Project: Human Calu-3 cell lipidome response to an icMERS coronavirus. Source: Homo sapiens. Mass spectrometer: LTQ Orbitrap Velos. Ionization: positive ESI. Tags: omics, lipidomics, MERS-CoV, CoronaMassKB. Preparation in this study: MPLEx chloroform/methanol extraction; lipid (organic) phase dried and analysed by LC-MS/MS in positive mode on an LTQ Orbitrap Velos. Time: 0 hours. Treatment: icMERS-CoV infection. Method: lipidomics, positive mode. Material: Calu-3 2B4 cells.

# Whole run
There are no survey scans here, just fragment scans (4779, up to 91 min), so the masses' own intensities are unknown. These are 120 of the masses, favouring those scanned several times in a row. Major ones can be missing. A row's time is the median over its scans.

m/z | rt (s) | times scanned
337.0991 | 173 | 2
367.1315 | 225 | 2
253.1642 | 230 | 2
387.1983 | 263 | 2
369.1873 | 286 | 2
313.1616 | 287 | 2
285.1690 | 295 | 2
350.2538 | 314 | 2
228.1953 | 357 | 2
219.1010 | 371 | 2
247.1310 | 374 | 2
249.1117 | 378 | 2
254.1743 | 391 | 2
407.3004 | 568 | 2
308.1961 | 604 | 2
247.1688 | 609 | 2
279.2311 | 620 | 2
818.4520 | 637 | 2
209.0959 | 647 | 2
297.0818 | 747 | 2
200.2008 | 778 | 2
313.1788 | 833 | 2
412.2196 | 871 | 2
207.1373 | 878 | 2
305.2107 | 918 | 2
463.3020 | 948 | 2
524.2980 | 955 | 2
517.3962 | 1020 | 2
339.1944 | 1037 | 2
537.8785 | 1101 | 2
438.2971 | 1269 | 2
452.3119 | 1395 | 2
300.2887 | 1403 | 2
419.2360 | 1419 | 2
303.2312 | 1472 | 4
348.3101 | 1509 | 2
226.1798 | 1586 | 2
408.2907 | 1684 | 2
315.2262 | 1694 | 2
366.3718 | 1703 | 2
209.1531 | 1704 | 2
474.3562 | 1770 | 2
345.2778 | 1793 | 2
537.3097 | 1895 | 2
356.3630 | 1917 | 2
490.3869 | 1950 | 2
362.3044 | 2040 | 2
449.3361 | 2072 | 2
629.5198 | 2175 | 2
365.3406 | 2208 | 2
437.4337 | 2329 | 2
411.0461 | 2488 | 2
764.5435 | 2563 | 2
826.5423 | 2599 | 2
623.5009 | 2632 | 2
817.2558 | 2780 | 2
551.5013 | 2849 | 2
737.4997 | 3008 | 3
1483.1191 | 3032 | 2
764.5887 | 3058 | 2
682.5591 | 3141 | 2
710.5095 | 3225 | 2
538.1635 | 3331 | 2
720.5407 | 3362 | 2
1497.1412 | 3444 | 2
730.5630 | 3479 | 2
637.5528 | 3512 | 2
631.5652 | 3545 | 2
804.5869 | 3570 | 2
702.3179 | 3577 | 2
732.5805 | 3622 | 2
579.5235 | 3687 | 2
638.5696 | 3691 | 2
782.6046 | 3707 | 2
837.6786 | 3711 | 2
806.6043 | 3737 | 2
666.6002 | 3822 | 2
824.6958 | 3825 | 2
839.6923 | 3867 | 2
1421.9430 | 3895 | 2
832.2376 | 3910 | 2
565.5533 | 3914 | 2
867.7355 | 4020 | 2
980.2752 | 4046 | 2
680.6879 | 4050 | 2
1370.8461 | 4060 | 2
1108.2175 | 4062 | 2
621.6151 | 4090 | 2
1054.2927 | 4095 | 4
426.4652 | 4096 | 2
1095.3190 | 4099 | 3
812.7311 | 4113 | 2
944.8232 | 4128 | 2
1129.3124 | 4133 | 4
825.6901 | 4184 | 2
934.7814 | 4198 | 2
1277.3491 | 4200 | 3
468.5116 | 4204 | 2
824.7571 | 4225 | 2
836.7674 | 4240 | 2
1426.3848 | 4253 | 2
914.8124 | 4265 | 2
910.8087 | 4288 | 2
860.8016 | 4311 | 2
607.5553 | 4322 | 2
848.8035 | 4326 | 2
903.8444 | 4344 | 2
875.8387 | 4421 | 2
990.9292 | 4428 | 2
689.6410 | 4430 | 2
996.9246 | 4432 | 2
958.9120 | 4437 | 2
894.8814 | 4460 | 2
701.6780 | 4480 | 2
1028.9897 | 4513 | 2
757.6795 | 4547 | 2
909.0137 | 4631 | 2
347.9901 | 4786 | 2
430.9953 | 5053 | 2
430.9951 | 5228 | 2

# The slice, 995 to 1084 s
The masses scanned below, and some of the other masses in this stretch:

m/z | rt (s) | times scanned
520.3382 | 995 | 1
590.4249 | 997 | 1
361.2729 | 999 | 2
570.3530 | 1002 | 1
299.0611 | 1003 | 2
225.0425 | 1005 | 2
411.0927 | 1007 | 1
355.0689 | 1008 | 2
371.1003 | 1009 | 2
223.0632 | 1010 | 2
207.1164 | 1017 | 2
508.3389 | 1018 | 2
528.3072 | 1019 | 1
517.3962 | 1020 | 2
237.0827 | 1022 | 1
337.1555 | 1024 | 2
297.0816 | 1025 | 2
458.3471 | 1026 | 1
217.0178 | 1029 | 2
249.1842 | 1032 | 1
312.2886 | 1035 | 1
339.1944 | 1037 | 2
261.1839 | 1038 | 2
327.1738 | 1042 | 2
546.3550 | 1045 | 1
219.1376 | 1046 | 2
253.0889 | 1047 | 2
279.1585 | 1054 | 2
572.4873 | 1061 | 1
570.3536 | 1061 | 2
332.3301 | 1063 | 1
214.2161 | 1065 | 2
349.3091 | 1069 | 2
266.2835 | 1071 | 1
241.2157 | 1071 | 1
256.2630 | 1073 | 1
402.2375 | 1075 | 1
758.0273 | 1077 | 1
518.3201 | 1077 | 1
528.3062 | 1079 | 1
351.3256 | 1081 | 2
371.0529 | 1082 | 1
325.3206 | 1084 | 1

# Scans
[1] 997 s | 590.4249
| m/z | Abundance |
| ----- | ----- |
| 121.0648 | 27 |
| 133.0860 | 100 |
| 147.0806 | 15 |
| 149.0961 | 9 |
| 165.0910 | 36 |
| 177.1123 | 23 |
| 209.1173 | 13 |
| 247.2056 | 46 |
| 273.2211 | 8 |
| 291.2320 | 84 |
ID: Tentatively CCCCCCCCCc1ccc(OCCOCCOCCOCCOCCOCCOCCOCCO)cc1 or a related isomer (C31H56O9, [M+NH4]+). Estimated probability 0.52.
Chance of each structure for C31H56O9 [M+NH4]+: CCCCCCCCCc1ccc(OCCOCCOCCOCCOCCOCCOCCOCCO)cc1 (0.32) | CCCCCCC(C)(C)c1ccc(OCCOCCOCCOCCOCCOCCOCCOCCO)cc1 (0.06) | CCC(C)CCC(CC)c1ccc(OCCOCCOCCOCCOCCOCCOCCOCCO)cc1 (0.04) | CCCCC(CCCC)c1ccc(OCCOCCOCCOCCOCCOCCOCCOCCO)cc1 (0.04) | CCCCCC(C)(CC)c1ccc(OCCOCCOCCOCCOCCOCCOCCOCCO)cc1 (0.03) | other (0.51)
Peaks: m/z 291.2320 C19H31O2+ | m/z 273.2211 C19H29O+ | m/z 247.2056 C17H27O+ | m/z 209.1173 C12H17O3+ | m/z 165.0910 C10H13O2+ | m/z 149.0961 C10H13O+ | m/z 147.0806 C10H11O+ | m/z 121.0648 C8H9O+

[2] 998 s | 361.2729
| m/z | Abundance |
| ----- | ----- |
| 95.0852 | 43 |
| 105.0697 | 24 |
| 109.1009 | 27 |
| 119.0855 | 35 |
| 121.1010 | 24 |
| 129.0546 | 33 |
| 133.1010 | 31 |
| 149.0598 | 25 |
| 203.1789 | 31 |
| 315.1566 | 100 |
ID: Ion formula C23H37O3+; adduct and structure open. Estimated probability 1.00.
Peaks: m/z 203.1789 C15H23+ | m/z 149.0598 C9H9O2+ | m/z 133.1010 C10H13+ | m/z 129.0546 C6H9O3+ | m/z 121.1010 C9H13+ | m/z 119.0855 C9H11+ | m/z 109.1009 C8H13+ | m/z 105.0697 C8H9+ | m/z 95.0852 C7H11+

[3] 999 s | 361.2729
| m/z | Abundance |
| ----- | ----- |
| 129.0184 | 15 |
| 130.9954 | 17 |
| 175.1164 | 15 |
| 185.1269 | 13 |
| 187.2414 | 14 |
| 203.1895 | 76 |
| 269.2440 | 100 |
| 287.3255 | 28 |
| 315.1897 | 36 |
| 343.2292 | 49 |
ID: Ion formula C23H37O3+; adduct and structure open. A better scan would help confirm this. Much of the strong signal is not assigned to this ion.

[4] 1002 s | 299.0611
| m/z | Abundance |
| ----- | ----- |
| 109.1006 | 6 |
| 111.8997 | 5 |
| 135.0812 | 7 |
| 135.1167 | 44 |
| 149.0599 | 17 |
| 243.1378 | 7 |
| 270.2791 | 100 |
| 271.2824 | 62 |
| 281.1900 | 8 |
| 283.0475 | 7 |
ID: By mass alone: 135.0812 C9H11O+.

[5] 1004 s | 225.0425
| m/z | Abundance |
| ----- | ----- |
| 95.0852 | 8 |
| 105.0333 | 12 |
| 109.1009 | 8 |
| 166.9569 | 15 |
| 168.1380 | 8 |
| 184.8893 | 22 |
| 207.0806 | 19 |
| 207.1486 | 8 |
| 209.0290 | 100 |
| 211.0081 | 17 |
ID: Not annotated.

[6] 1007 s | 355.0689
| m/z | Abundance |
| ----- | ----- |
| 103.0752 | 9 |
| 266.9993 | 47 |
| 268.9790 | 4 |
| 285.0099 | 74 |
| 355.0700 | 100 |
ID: Reads as siloxane background ion. Estimated probability 0.95.

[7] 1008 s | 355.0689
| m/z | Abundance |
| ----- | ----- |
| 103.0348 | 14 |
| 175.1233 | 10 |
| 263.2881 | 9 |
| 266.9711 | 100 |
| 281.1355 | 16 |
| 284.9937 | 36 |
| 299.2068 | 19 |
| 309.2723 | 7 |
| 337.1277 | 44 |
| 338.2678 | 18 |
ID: Reads as siloxane background ion. A better scan would help confirm this. Estimated probability 0.93.

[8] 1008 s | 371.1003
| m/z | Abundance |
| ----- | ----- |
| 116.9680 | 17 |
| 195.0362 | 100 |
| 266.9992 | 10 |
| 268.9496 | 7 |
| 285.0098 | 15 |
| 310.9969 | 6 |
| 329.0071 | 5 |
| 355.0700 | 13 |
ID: Reads as siloxane background ion. A better scan would help confirm this. Estimated probability 0.93.

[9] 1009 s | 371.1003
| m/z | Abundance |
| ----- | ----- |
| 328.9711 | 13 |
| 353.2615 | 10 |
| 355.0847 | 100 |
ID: Reads as siloxane background ion. A better scan would help confirm this. Estimated probability 0.93.

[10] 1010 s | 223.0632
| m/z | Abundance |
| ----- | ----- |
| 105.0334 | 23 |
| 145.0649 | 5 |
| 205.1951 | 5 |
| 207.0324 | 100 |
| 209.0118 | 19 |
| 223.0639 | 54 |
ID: Reads as siloxane background ion. Estimated probability 0.95.

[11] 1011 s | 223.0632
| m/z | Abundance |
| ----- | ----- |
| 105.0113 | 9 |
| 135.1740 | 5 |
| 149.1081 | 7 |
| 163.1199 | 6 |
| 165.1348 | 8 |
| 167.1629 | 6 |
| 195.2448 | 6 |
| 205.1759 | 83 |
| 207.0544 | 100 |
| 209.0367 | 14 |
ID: Reads as siloxane background ion. A better scan would help confirm this. Estimated probability 0.93.

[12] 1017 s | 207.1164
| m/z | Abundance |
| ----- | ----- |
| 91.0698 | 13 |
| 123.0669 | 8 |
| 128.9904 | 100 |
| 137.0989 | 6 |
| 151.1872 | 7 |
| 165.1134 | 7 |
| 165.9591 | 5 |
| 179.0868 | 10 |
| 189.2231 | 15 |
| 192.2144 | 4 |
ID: Ion formula C16H15+; adduct and structure open. A better scan would help confirm this. Much of the strong signal is not assigned to this ion.

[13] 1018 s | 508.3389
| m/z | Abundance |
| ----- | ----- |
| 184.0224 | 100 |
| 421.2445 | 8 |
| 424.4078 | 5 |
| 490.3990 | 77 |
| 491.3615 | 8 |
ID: Ion formula C25H51NO7P+; adduct and structure open. A better scan would help confirm this.

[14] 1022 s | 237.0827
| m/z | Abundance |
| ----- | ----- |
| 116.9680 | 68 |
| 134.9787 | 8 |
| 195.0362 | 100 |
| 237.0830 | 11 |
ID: Reads as inorganic or metal-containing ion. Estimated probability 0.93.

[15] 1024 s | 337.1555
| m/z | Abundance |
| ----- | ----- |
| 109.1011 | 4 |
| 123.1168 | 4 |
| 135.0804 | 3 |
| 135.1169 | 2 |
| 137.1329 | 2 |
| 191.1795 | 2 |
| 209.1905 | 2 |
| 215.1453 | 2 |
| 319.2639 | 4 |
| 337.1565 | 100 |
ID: By mass alone: 137.1329 C10H17+, 135.1169 C10H15+, 135.0804 C9H11O+, 123.1168 C9H15+, 109.1011 C8H13+.

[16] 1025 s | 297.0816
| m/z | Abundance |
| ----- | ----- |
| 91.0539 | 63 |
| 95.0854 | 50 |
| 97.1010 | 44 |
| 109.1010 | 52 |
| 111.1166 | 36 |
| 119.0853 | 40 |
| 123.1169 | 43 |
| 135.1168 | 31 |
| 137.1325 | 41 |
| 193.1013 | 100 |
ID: By mass alone: 95.0854 C7H11+, 91.0539 C7H7+.

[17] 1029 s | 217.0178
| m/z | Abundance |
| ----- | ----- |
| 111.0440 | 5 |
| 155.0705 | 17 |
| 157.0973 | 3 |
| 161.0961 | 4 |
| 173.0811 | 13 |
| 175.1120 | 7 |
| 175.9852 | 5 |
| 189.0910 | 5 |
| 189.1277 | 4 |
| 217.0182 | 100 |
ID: By mass alone: 111.0440 C6H7O2+.

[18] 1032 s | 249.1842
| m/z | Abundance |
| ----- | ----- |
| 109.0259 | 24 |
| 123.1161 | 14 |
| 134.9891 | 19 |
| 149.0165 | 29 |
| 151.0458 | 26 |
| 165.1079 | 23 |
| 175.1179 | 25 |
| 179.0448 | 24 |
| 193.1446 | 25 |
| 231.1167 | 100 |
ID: Ion formula C16H25O2+; adduct and structure open. A better scan would help confirm this. Much of the strong signal is not assigned to this ion.

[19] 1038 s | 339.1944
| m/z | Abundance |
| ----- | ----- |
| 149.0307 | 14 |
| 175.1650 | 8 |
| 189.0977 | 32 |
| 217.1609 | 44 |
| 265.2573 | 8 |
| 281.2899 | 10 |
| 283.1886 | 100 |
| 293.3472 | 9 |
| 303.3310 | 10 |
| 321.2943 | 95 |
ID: Ion formula C22H27O3+; adduct and structure open. A better scan would help confirm this. Much of the strong signal is not assigned to this ion.

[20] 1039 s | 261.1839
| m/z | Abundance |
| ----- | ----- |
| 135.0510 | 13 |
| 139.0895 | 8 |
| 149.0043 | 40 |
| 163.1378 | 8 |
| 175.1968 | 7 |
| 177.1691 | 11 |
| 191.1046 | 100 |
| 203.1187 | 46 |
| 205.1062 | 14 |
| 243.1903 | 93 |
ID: Ion formula C17H25O2+; adduct and structure open. A better scan would help confirm this. Much of the strong signal is not assigned to this ion.

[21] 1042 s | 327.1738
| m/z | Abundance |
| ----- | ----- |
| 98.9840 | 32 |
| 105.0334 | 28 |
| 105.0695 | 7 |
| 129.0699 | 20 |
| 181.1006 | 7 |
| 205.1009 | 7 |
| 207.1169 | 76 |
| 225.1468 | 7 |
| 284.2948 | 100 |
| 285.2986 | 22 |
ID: Tentative composition C24H23O+.

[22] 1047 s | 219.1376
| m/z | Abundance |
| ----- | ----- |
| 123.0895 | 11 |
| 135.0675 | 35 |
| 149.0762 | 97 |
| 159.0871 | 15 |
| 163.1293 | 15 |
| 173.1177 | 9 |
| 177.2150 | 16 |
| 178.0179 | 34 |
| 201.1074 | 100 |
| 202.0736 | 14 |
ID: Ion formula C14H19O2+; adduct and structure open. A better scan would help confirm this. Much of the strong signal is not assigned to this ion.

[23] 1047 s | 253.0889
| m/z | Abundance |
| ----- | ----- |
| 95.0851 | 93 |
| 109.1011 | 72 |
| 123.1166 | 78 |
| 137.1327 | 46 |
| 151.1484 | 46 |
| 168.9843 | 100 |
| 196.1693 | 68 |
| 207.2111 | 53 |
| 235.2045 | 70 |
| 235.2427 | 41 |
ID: By mass alone: 123.1166 C9H15+, 109.1011 C8H13+, 95.0851 C7H11+.

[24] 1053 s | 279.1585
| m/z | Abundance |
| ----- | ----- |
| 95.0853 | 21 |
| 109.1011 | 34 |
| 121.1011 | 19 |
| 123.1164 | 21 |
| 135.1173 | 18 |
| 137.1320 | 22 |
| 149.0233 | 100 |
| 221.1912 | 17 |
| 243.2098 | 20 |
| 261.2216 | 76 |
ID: C16H23O4+; most likely C16H22O4 as [M+H]+. No structure assigned. Estimated probability 0.93.
Peaks: m/z 149.0233 C8H5O3+ | m/z 137.1320 C10H17+ | m/z 135.1173 C10H15+ | m/z 123.1164 C9H15+ | m/z 121.1011 C9H13+ | m/z 109.1011 C8H13+ | m/z 95.0853 C7H11+

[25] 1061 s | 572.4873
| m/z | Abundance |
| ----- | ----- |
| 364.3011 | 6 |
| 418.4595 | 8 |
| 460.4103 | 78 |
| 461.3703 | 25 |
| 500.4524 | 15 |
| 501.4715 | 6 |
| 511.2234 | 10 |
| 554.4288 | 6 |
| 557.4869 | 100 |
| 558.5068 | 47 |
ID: Tentative composition C33H66NO6+. A better scan would help confirm this.

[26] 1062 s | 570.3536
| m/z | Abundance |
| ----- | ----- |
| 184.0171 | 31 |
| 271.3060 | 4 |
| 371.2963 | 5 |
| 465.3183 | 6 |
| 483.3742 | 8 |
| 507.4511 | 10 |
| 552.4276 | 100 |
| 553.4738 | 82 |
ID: Ion formula C30H53NO7P+; adduct and structure open. A better scan would help confirm this. Much of the strong signal is not assigned to this ion.

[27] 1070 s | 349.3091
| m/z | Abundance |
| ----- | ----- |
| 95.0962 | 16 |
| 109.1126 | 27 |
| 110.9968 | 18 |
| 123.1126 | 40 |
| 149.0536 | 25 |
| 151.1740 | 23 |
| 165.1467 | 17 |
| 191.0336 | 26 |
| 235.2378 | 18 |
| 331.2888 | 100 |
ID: Tentative composition C23H41O2+. A better scan would help confirm this. Much of the strong signal is not assigned to this ion.

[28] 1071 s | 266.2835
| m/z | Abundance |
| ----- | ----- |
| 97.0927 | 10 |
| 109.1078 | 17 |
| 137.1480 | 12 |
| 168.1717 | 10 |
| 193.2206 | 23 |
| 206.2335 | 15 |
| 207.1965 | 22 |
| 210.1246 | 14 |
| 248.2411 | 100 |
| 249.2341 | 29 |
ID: Tentative composition C18H36N+. Much of the strong signal is not assigned to this ion.

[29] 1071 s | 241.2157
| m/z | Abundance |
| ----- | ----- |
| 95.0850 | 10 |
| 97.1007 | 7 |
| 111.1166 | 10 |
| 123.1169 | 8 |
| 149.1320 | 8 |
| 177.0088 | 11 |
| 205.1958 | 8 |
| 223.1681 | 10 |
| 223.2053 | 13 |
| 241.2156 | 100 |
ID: Ion formula C15H29O2+; adduct and structure open.

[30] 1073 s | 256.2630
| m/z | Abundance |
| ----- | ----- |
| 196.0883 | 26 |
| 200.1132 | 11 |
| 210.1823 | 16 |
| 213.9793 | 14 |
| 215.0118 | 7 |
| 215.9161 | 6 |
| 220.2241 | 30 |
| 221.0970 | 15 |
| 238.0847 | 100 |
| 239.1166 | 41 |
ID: Tentative composition C16H34NO+. A better scan would help confirm this. Much of the strong signal is not assigned to this ion.

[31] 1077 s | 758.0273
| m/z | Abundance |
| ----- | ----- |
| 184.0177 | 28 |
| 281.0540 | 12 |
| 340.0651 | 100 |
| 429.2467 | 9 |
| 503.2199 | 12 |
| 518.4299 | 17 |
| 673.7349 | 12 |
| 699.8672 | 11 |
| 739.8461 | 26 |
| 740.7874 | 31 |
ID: Reads as siloxane background ion. A better scan would help confirm this. Estimated probability 0.93.

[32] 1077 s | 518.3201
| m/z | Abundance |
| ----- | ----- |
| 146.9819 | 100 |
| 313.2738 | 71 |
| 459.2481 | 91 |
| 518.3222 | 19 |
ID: Tentatively the lipid LPC 16:0 (C24H50NO7P, [M+Na]+). Estimated probability 0.64.
Peaks: m/z 518.3222 C24H50NNaO7P+ (precursor) | m/z 459.2481 C21H41NaO7P+ (C3H9N lost) | m/z 313.2738 C19H37O3+ | m/z 146.9819 C2H5NaO4P+

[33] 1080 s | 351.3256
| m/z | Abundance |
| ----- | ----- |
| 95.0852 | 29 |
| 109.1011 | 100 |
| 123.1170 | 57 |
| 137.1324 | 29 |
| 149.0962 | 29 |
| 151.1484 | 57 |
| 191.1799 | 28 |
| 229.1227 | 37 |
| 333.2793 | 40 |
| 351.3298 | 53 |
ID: C23H43O2+; most likely C23H42O2 as [M+H]+. No structure assigned. Estimated probability 0.78.
Peaks: m/z 351.3298 C23H43O2+ (precursor) | m/z 191.1799 C14H23+ | m/z 151.1484 C11H19+ | m/z 149.0962 C10H13O+ | m/z 137.1324 C10H17+ | m/z 123.1170 C9H15+ | m/z 109.1011 C8H13+ | m/z 95.0852 C7H11+

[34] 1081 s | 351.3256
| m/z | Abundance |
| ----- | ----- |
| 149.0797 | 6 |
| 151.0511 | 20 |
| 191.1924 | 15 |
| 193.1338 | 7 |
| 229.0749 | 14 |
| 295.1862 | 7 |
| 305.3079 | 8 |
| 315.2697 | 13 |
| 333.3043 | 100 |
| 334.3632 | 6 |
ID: Tentative composition C23H43O2+. A better scan would help confirm this. Much of the strong signal is not assigned to this ion.

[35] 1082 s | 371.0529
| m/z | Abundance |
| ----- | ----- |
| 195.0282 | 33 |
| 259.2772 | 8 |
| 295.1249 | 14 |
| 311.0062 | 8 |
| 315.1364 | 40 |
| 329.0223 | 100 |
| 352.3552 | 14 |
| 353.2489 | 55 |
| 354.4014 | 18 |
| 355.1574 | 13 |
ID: Reads as metal adduct ion. A better scan would help confirm this. Estimated probability 0.76.

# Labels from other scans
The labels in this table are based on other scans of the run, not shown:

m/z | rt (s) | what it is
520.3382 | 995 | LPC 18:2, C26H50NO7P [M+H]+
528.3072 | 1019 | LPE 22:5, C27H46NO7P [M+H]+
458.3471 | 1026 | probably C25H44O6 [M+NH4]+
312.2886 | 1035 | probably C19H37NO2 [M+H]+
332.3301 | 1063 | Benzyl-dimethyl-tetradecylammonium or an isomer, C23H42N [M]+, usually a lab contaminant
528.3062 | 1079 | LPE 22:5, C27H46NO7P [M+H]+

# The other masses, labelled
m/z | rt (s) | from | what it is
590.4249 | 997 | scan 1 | tentatively CCCCCCCCCc1ccc(OCCOCCOCCOCCOCCOCCOCCOCCO)cc1 or an isomer, C31H56O9 [M+NH4]+, usually a lab contaminant
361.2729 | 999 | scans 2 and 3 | C23H37O3+
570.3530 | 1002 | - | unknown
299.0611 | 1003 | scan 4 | unknown
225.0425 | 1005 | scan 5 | unknown
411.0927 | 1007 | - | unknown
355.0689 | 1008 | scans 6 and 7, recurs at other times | probably a siloxane background ion (perhaps background, or a peak's tail)
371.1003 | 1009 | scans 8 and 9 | probably a siloxane background ion
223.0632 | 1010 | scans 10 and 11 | probably a siloxane background ion
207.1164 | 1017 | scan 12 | probably C16H15+ (the spectrum may be mixed)
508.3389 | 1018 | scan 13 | probably C25H51NO7P+
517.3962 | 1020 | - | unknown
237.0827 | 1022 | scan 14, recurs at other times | probably an inorganic or metal-containing ion (perhaps background, or a peak's tail)
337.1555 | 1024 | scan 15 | unknown
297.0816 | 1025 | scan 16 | unknown
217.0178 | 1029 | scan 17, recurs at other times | unknown (perhaps background, or a peak's tail)
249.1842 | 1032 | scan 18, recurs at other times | probably C16H25O2+ (the spectrum may be mixed) (perhaps background, or a peak's tail)
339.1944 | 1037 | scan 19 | probably C22H27O3+ (the spectrum may be mixed)
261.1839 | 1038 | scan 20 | probably C17H25O2+ (the spectrum may be mixed)
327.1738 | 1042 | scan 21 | tentatively C24H23O+
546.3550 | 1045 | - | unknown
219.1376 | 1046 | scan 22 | probably C14H19O2+ (the spectrum may be mixed)
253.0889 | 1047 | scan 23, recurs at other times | unknown (perhaps background, or a peak's tail)
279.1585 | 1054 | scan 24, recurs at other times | probably C16H22O4 [M+H]+ (perhaps background, or a peak's tail)
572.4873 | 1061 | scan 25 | tentatively C33H66NO6+
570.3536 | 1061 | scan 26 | probably C30H53NO7P+ (the spectrum may be mixed)
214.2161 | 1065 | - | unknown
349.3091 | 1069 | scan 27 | tentatively C23H41O2+ (the spectrum may be mixed)
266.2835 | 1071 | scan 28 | tentatively C18H36N+ (the spectrum may be mixed)
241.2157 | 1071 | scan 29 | probably C15H29O2+
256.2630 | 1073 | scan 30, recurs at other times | tentatively C16H34NO+ (the spectrum may be mixed) (perhaps background, or a peak's tail)
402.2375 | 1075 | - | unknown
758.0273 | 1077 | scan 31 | probably a siloxane background ion
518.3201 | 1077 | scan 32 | tentatively LPC 16:0, C24H50NO7P [M+Na]+
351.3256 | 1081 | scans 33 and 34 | probably C23H42O2 [M+H]+
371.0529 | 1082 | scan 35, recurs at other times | probably a metal adduct ion (perhaps background, or a peak's tail)
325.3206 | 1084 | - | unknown